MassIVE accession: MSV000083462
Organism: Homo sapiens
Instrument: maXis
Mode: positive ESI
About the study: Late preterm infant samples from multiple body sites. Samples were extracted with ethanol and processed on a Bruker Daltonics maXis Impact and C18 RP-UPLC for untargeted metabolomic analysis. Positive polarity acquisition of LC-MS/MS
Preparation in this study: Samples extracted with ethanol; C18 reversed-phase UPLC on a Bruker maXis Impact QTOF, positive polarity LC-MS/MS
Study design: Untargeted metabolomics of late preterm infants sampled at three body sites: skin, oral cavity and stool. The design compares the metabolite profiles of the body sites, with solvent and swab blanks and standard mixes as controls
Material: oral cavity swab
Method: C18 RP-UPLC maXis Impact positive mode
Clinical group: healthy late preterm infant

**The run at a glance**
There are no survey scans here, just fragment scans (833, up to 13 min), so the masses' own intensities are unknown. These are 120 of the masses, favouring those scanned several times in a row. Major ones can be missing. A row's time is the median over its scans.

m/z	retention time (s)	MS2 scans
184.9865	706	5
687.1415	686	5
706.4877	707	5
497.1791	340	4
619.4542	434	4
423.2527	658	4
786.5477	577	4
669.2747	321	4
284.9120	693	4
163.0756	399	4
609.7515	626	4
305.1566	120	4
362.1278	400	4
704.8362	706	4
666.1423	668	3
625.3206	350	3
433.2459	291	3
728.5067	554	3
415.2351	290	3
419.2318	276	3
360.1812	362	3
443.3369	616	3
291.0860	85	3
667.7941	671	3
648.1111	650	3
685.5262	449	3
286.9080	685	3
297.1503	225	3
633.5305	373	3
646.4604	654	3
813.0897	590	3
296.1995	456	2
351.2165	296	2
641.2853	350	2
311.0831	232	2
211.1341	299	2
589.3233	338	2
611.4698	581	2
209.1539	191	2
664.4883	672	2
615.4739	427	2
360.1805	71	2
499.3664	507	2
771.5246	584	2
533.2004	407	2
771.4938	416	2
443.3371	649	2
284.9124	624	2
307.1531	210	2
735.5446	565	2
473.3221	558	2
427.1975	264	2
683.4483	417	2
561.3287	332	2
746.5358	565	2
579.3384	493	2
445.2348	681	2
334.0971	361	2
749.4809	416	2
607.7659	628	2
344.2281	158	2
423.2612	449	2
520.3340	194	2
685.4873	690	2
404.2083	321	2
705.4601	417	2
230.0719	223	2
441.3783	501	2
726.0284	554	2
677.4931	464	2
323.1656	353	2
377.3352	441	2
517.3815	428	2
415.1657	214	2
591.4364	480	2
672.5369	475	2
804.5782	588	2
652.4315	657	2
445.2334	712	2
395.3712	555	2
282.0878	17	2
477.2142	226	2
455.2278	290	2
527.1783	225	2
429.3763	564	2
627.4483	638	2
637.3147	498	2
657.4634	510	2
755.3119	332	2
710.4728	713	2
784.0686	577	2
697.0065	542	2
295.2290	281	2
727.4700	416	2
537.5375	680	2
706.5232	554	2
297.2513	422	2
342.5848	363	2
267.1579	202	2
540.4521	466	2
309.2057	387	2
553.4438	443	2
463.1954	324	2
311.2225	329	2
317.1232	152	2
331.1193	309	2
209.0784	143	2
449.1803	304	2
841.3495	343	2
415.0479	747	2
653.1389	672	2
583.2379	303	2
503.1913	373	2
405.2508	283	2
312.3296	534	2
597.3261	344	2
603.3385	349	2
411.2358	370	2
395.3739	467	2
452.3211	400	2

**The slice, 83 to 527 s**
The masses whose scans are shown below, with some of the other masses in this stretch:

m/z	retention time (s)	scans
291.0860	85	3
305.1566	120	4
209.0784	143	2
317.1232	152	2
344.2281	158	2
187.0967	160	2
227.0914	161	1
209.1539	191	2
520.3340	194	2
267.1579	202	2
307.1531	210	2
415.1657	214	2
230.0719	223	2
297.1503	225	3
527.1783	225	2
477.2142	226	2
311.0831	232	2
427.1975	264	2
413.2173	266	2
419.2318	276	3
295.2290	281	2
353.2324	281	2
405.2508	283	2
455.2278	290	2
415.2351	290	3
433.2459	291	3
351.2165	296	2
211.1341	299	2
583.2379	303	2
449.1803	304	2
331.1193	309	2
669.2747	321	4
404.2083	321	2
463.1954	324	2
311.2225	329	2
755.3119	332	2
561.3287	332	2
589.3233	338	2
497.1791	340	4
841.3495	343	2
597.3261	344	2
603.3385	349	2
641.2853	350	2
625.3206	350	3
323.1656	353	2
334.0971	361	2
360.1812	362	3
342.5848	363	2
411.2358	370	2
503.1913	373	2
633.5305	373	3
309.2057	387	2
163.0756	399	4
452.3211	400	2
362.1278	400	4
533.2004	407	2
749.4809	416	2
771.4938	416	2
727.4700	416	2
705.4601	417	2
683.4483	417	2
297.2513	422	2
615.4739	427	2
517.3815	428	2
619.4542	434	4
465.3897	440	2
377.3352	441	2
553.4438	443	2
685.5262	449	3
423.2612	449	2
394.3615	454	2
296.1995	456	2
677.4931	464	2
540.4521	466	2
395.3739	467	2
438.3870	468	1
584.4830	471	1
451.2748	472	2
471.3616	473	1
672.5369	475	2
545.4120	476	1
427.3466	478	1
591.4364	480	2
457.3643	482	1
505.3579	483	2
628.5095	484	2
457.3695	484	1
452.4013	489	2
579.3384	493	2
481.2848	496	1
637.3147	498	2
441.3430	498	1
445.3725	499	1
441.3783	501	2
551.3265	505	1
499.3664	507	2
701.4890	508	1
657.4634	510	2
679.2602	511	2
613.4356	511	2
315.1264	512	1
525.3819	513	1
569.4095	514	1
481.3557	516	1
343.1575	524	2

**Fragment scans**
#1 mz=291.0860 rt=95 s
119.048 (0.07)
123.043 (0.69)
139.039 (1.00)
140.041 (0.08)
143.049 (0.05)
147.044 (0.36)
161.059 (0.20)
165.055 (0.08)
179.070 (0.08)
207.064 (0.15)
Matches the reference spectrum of epicatechin. Formula C15H14O6, ion [M+H]+, structure c1(C2Oc3cc(O)cc(O)c3CC2O)ccc(O)c(O)c1. The spectrum does not separate it from 3`,4,4`,5,7-Pentahydroxyflavan (Oc1cc(O)c2c(c1)OC(c1ccc(O)c(O)c1)CC2O).
Assigned peaks: 119.048 = C8H7O+; 123.043 = C7H7O2+; 139.039 = C7H7O3+; 143.049 = C10H7O+; 147.044 = C9H7O2+; 161.059 = C10H9O2+; 165.055 = C9H9O3+; 179.070 = C10H11O3+; 207.064 = C11H11O4+

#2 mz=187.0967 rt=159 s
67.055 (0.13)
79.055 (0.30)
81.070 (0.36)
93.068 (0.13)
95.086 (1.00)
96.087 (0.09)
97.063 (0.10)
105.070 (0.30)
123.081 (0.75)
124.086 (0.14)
Likely formula C9H14O4 ([M+H]+, ion C9H15O4+). Confidence 0.99.
Assigned peaks: 67.055 = C5H7+; 79.055 = C6H7+; 81.070 = C6H9+; 95.086 = C7H11+; 97.063 = C6H9O+; 105.070 = C8H9+; 123.081 = C8H11O+

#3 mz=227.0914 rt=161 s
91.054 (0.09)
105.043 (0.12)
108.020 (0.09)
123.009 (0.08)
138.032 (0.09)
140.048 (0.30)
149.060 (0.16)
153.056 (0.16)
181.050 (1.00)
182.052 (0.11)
Likely formula C11H14O5 ([M+H]+, ion C11H15O5+). Confidence 0.97.
Chance of each structure for C11H14O5 [M+H]+: 0.34 COc1cc(C(=O)CCO)cc(OC)c1O; 0.66 other
Assigned peaks: 91.054 = C7H7+; 149.060 = C9H9O2+; 153.056 = C8H9O3+; 181.050 = C9H9O4+

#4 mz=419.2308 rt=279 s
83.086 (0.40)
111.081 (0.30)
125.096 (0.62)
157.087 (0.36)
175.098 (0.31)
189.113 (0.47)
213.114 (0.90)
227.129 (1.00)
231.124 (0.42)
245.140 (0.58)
Best ion formula, uncertain: C20H35O9+.
Assigned peaks: 83.086 = C6H11+; 111.081 = C7H11O+; 125.096 = C8H13O+; 157.087 = C8H13O3+; 175.098 = C8H15O4+; 189.113 = C9H17O4+; 213.114 = C11H17O4+; 227.129 = C12H19O4+; 231.124 = C11H19O5+; 245.140 = C12H21O5+

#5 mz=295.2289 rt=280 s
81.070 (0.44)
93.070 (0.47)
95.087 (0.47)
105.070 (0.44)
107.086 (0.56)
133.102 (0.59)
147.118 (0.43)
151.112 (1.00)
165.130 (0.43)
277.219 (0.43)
Likely formula C18H30O3 ([M+H]+, ion C18H31O3+). Confidence 0.79.
Assigned peaks: 81.070 = C6H9+; 93.070 = C7H9+; 95.087 = C7H11+; 105.070 = C8H9+; 107.086 = C8H11+; 133.102 = C10H13+; 147.118 = C11H15+; 151.112 = C10H15O+; 277.219 = C18H29O2+

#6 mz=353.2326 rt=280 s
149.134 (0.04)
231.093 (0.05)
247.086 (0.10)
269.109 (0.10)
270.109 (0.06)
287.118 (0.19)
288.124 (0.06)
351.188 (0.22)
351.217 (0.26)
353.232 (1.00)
Best ion formula, uncertain: C20H33O5+. This scan alone may not settle the call.

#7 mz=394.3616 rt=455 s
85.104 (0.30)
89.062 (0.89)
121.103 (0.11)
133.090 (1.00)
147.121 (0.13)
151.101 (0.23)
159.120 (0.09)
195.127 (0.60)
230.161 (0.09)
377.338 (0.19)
Losses from the precursor: NH3 to 377.338. By mass alone: 121.103 C9H13+. Formula: undetermined. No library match.

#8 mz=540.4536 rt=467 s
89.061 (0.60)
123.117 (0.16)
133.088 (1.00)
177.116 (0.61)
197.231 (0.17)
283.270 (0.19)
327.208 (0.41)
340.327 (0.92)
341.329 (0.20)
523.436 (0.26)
Best ion formula, uncertain: C28H62NO8+. This scan alone may not settle the call.

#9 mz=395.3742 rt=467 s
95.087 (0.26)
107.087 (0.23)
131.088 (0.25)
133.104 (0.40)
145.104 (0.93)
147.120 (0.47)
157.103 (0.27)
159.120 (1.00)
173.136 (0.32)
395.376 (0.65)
By mass alone: 107.087 C8H11+, 95.087 C7H11+. Formula: undetermined. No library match.

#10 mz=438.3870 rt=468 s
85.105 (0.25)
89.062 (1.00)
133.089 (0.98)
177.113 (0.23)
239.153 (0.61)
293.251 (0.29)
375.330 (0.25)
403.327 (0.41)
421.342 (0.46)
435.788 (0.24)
Formula: undetermined. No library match.

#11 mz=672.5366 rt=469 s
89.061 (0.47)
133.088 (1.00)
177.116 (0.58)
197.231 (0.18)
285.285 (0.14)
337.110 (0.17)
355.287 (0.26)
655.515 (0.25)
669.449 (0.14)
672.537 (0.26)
Losses from the precursor: NH3 to 655.515. By mass alone: 89.061 C4H9O2+. Formula: undetermined. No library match.

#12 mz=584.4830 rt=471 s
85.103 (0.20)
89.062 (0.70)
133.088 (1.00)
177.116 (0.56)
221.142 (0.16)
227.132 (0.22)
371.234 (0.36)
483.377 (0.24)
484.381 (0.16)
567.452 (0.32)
By mass alone: 89.062 C4H9O2+, 85.103 C6H13+. Formula: undetermined. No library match.

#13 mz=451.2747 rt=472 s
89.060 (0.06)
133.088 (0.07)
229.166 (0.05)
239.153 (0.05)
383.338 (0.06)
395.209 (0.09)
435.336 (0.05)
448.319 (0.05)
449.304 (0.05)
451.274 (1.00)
Losses from the precursor: C4H8 to 395.209. By mass alone: 89.060 C4H9O2+. Formula: undetermined. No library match.

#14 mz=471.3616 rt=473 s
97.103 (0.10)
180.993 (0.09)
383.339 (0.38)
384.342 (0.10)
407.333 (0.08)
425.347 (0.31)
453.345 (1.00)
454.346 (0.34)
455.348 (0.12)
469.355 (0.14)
Best ion formula, uncertain: C29H47N2O3+. This scan alone may not settle the call.

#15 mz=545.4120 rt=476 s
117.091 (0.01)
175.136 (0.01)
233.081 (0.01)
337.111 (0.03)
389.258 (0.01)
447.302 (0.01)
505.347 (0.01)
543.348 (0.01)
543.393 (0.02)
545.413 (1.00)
Best ion formula, uncertain: C32H58NaO5+. This ion alone may not settle the call.

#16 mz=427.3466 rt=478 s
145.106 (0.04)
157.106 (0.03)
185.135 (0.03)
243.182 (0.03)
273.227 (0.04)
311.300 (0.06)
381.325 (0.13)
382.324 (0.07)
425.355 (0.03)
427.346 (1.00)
Losses from the precursor: CH3NO to 382.324. Formula: undetermined. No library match.

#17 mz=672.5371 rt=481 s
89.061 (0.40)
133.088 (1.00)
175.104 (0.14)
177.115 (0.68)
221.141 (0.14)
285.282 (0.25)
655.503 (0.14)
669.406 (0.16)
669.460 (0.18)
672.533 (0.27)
Best ion formula, uncertain: C38H74NO8+. This scan alone may not settle the call. Confidence 0.72.
Assigned peaks: 285.282 = C18H37O2+

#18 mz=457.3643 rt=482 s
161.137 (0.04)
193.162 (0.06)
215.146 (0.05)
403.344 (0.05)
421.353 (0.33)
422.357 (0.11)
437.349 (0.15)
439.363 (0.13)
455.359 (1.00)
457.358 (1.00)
Best ion formula, uncertain: C30H47O3+. What was isolated is the M+2 isotope of that ion.

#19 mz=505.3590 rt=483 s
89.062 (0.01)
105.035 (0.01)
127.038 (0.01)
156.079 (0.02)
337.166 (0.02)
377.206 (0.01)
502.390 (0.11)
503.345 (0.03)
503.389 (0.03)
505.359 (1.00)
By mass alone: 89.062 C4H9O2+. Formula: undetermined. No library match.

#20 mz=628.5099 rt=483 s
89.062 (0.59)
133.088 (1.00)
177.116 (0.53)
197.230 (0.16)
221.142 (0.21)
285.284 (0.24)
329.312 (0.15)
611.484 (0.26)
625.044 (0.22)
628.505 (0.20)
Losses from the precursor: NH3 to 611.484. By mass alone: 89.062 C4H9O2+. Formula: undetermined. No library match.

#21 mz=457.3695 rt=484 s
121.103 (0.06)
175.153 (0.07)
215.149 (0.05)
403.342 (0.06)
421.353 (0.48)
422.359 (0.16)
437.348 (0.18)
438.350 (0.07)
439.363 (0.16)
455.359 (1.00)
Losses from the precursor: H2O to 439.363. By mass alone: 121.103 C9H13+. Candidate ion formulas, none certain: C27H53O3S+, score 0.10. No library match.

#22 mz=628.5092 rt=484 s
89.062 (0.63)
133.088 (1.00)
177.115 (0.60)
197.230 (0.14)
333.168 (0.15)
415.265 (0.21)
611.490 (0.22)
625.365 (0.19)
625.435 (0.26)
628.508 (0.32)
Formula: undetermined. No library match.

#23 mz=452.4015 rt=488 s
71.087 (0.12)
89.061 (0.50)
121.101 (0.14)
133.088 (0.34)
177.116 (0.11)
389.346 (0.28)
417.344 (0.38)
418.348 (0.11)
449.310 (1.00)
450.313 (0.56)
By mass alone: 89.061 C4H9O2+, 71.087 C5H11+. Formula: undetermined. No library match.

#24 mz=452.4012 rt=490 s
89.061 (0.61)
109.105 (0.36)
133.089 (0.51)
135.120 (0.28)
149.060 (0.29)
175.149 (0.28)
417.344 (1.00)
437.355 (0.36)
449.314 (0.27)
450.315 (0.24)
By mass alone: 89.061 C4H9O2+. Formula: undetermined. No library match.

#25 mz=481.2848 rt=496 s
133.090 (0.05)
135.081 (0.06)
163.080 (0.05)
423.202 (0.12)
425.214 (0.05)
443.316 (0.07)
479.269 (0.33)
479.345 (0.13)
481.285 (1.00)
Best ion formula, uncertain: C32H37N2O2+. This scan alone may not settle the call.

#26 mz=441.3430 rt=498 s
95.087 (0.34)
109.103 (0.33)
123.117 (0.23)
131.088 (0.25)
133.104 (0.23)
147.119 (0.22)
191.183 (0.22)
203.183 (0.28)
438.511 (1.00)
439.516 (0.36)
By mass alone: 109.103 C8H13+, 95.087 C7H11+. Formula: undetermined. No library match.

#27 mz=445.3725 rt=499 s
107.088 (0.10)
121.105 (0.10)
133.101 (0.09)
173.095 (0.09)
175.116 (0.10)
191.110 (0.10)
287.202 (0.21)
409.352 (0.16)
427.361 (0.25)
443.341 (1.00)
Best ion formula, uncertain: C29H49O3+. This scan alone may not settle the call. Much of the strong signal is not assigned to this ion.

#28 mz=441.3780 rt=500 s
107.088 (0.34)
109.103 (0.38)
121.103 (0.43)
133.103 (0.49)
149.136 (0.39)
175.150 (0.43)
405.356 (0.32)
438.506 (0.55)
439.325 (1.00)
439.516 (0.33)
Likely formula C30H48O2 ([M+H]+, ion C30H49O2+). This scan alone may not settle the call. Confidence 0.76.
Assigned peaks: 109.103 = C8H13+; 121.103 = C9H13+; 133.103 = C10H13+; 175.150 = C13H19+; 405.356 = C30H45+

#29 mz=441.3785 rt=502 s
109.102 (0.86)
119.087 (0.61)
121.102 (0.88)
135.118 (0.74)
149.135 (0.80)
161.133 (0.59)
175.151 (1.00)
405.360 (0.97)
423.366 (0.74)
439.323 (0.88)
Likely formula C30H48O2 ([M+H]+, ion C30H49O2+). This scan alone may not settle the call. Confidence 0.72.
Assigned peaks: 109.102 = C8H13+; 119.087 = C9H11+; 121.102 = C9H13+; 135.118 = C10H15+; 161.133 = C12H17+; 423.366 = C30H47O+

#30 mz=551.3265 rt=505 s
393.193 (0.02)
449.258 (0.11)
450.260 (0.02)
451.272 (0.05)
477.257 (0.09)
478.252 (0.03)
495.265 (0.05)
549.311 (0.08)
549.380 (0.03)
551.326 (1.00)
Likely formula C33H43FN2O4 ([M+H]+, ion C33H44FN2O4+). This scan alone may not settle the call. Confidence 0.71.
Chance of each structure for C33H43FN2O4 [M+H]+: 0.27 Cc1nc2c(cc(C3CCC(C)(C)CC3)n2C)c(-c2cc(F)c3c(c2C)CCCO3)c1C(OC(C)(C)C)C(=O)O; 0.73 other
Assigned peaks: 477.257 = C29H34FN2O3+; 495.265 = C29H36FN2O4+; 551.326 = precursor

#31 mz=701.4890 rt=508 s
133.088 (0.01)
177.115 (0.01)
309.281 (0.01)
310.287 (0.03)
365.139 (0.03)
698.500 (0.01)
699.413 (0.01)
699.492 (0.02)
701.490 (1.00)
Best ion formula, uncertain: C36H70NaO11+. This scan alone may not settle the call.

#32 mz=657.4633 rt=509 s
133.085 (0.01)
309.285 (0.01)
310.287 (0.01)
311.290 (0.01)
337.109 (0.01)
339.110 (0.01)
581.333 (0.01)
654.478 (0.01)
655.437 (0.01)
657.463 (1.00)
Best ion formula, uncertain: C34H66NaO10+. This scan alone may not settle the call.

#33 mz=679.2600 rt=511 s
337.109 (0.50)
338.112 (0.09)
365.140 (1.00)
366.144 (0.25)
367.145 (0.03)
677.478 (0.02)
Candidate ion formulas, none certain: C33H43O15+, score 0.47; C31H44NaO15+, score 0.10. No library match.

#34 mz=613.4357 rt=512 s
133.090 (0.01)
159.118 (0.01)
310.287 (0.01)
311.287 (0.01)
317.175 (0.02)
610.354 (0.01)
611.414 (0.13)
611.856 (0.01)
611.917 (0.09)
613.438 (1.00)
Best ion formula, uncertain: C32H62NaO9+. This ion alone may not settle the call.

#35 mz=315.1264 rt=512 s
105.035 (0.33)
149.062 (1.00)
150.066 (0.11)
Likely Diethylene glycol dibenzoate, O=C(OCCOCCOC(=O)c1ccccc1)c1ccccc1 or a close isomer (C18H18O5, [M+H]+). Confidence 0.89.
Chance of each structure for C18H18O5 [M+H]+: 0.45 Diethylene glycol dibenzoate, O=C(OCCOCCOC(=O)c1ccccc1)c1ccccc1; 0.55 other
Assigned peaks: 105.035 = C7H5O+; 149.062 = C9H9O2+

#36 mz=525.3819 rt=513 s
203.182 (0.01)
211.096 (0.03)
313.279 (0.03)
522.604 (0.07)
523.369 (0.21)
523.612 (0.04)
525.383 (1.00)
Best ion formula, uncertain: C28H54NaO7+. This scan alone may not settle the call.

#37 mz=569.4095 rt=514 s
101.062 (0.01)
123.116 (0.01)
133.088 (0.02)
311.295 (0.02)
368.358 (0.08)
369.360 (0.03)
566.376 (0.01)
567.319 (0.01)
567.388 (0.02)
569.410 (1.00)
Best ion formula, uncertain: C30H58NaO8+. This ion alone may not settle the call.

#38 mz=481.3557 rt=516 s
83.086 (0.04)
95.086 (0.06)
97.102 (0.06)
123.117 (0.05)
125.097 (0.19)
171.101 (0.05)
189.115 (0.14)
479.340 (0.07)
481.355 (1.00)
By mass alone: 97.102 C7H13+, 83.086 C6H11+. Candidate ion formulas, none certain: C28H49O6+, score 0.31. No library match.

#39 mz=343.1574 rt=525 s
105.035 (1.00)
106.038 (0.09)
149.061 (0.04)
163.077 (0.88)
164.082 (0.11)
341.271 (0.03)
[M+H]+ of C20H22O5; best candidate, uncertain: Di(propylene glycol) dibenzoate, CC(COCC(C)OC(=O)c1ccccc1)OC(=O)c1ccccc1. Confidence 0.61. Class: Benzene and substituted derivatives.
Chance of each structure for C20H22O5 [M+H]+: 0.61 Di(propylene glycol) dibenzoate, CC(COCC(C)OC(=O)c1ccccc1)OC(=O)c1ccccc1; 0.11 2-(2-benzoyloxypropoxy)propyl benzoate, CC(COC(=O)c1ccccc1)OCC(C)OC(=O)c1ccccc1; 0.10 3-(3-benzoyloxypropoxy)propyl benzoate, O=C(OCCCOCCCOC(=O)c1ccccc1)c1ccccc1; 0.09 2-(1-benzoyloxypropan-2-yloxy)propyl benzoate, CC(COC(=O)c1ccccc1)OC(C)COC(=O)c1ccccc1; 0.09 other
Assigned peaks: 105.035 = C7H5O+; 163.077 = C10H11O2+

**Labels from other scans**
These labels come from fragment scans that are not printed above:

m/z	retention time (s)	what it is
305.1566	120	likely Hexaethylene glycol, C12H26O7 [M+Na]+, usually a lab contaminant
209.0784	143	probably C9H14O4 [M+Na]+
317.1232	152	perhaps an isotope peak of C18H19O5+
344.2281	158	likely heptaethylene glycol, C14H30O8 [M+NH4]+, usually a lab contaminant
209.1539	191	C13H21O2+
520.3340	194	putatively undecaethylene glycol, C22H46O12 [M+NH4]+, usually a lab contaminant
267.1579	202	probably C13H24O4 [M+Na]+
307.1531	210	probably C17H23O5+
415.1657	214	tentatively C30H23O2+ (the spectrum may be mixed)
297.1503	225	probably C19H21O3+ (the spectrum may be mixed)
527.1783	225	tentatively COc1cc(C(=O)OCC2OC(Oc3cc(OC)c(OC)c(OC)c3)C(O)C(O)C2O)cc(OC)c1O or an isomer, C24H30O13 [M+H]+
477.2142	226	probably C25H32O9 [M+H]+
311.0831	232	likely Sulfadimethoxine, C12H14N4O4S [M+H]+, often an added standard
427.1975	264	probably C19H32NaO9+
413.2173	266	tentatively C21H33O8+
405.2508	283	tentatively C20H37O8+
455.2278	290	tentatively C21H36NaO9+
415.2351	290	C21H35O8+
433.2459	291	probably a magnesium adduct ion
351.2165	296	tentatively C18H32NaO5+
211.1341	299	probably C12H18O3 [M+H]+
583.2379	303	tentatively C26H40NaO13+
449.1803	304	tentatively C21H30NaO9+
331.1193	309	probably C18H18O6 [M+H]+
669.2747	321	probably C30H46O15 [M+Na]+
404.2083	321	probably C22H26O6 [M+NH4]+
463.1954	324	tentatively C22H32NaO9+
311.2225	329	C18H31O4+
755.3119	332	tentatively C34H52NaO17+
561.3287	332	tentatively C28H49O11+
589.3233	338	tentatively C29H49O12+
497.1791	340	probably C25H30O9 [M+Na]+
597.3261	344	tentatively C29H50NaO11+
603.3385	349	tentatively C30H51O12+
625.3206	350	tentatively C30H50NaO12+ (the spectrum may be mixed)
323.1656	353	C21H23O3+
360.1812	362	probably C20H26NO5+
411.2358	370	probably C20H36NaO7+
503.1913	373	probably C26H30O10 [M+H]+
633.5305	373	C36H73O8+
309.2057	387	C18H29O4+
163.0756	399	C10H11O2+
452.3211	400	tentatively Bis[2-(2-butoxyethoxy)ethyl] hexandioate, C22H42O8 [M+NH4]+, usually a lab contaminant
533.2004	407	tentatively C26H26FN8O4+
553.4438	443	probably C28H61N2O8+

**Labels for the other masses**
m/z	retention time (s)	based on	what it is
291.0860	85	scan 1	putatively epicatechin or an isomer, C15H14O6 [M+H]+
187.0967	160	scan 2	probably C9H14O4 [M+H]+
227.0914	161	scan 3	probably C11H14O5 [M+H]+
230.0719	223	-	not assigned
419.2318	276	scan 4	tentatively C20H35O9+
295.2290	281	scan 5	probably C18H30O3 [M+H]+
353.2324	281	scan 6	tentatively C20H33O5+
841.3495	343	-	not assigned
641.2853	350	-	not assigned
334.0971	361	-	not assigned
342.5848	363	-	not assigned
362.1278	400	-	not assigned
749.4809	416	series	likely a PEG-type polymer or detergent, in a series with steps of C2H4O
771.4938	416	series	likely a PEG-type polymer or detergent, in a series with steps of C2H4O
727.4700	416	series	likely a PEG-type polymer or detergent, in a series with steps of C2H4O
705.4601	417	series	likely a PEG-type polymer or detergent, in a series with steps of C2H4O
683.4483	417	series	likely a PEG-type polymer or detergent, in a series with steps of C2H4O
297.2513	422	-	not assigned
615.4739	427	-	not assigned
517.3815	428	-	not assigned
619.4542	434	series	likely a PEG-type polymer or detergent, in a series with steps of C2H4O
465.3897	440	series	likely a PEG-type polymer or detergent, in a series with steps of C2H4O
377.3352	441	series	likely a PEG-type polymer or detergent, in a series with steps of C2H4O
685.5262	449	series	likely a PEG-type polymer or detergent, in a series with steps of C2H4O
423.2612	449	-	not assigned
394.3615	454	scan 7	not assigned
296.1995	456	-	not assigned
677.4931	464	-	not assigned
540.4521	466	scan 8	tentatively C28H62NO8+
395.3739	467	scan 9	not assigned
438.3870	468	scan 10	not assigned
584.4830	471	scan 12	not assigned
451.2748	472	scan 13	not assigned
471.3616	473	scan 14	tentatively C29H47N2O3+
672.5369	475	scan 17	tentatively C38H74NO8+
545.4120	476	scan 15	tentatively C32H58NaO5+
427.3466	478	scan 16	not assigned
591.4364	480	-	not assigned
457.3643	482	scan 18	perhaps an isotope peak of C30H47O3+
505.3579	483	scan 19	not assigned
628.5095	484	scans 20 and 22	not assigned
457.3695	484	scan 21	not assigned
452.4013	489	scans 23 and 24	not assigned
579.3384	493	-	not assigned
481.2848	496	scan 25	tentatively C32H37N2O2+
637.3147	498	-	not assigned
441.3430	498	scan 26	not assigned
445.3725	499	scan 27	tentatively C29H49O3+ (the spectrum may be mixed)
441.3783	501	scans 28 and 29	probably C30H48O2 [M+H]+
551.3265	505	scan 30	probably C33H43FN2O4 [M+H]+
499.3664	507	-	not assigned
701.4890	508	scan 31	tentatively C36H70NaO11+, in a PEG-type series, so probably a contaminant
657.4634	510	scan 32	tentatively C34H66NaO10+, in a PEG-type series, so probably a contaminant
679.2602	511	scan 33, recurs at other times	not assigned (perhaps background, or a peak's tail)
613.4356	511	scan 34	tentatively C32H62NaO9+, in a PEG-type series, so probably a contaminant
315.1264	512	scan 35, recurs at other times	likely Diethylene glycol dibenzoate or an isomer, C18H18O5 [M+H]+, usually a lab contaminant (perhaps background, or a peak's tail)
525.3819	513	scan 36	tentatively C28H54NaO7+, in a PEG-type series, so probably a contaminant
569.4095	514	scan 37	tentatively C30H58NaO8+, in a PEG-type series, so probably a contaminant
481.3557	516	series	likely a PEG-type polymer or detergent, in a series with steps of C2H4O
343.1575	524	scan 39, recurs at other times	tentatively Di(propylene glycol) dibenzoate, C20H22O5 [M+H]+, usually a lab contaminant (perhaps background, or a peak's tail)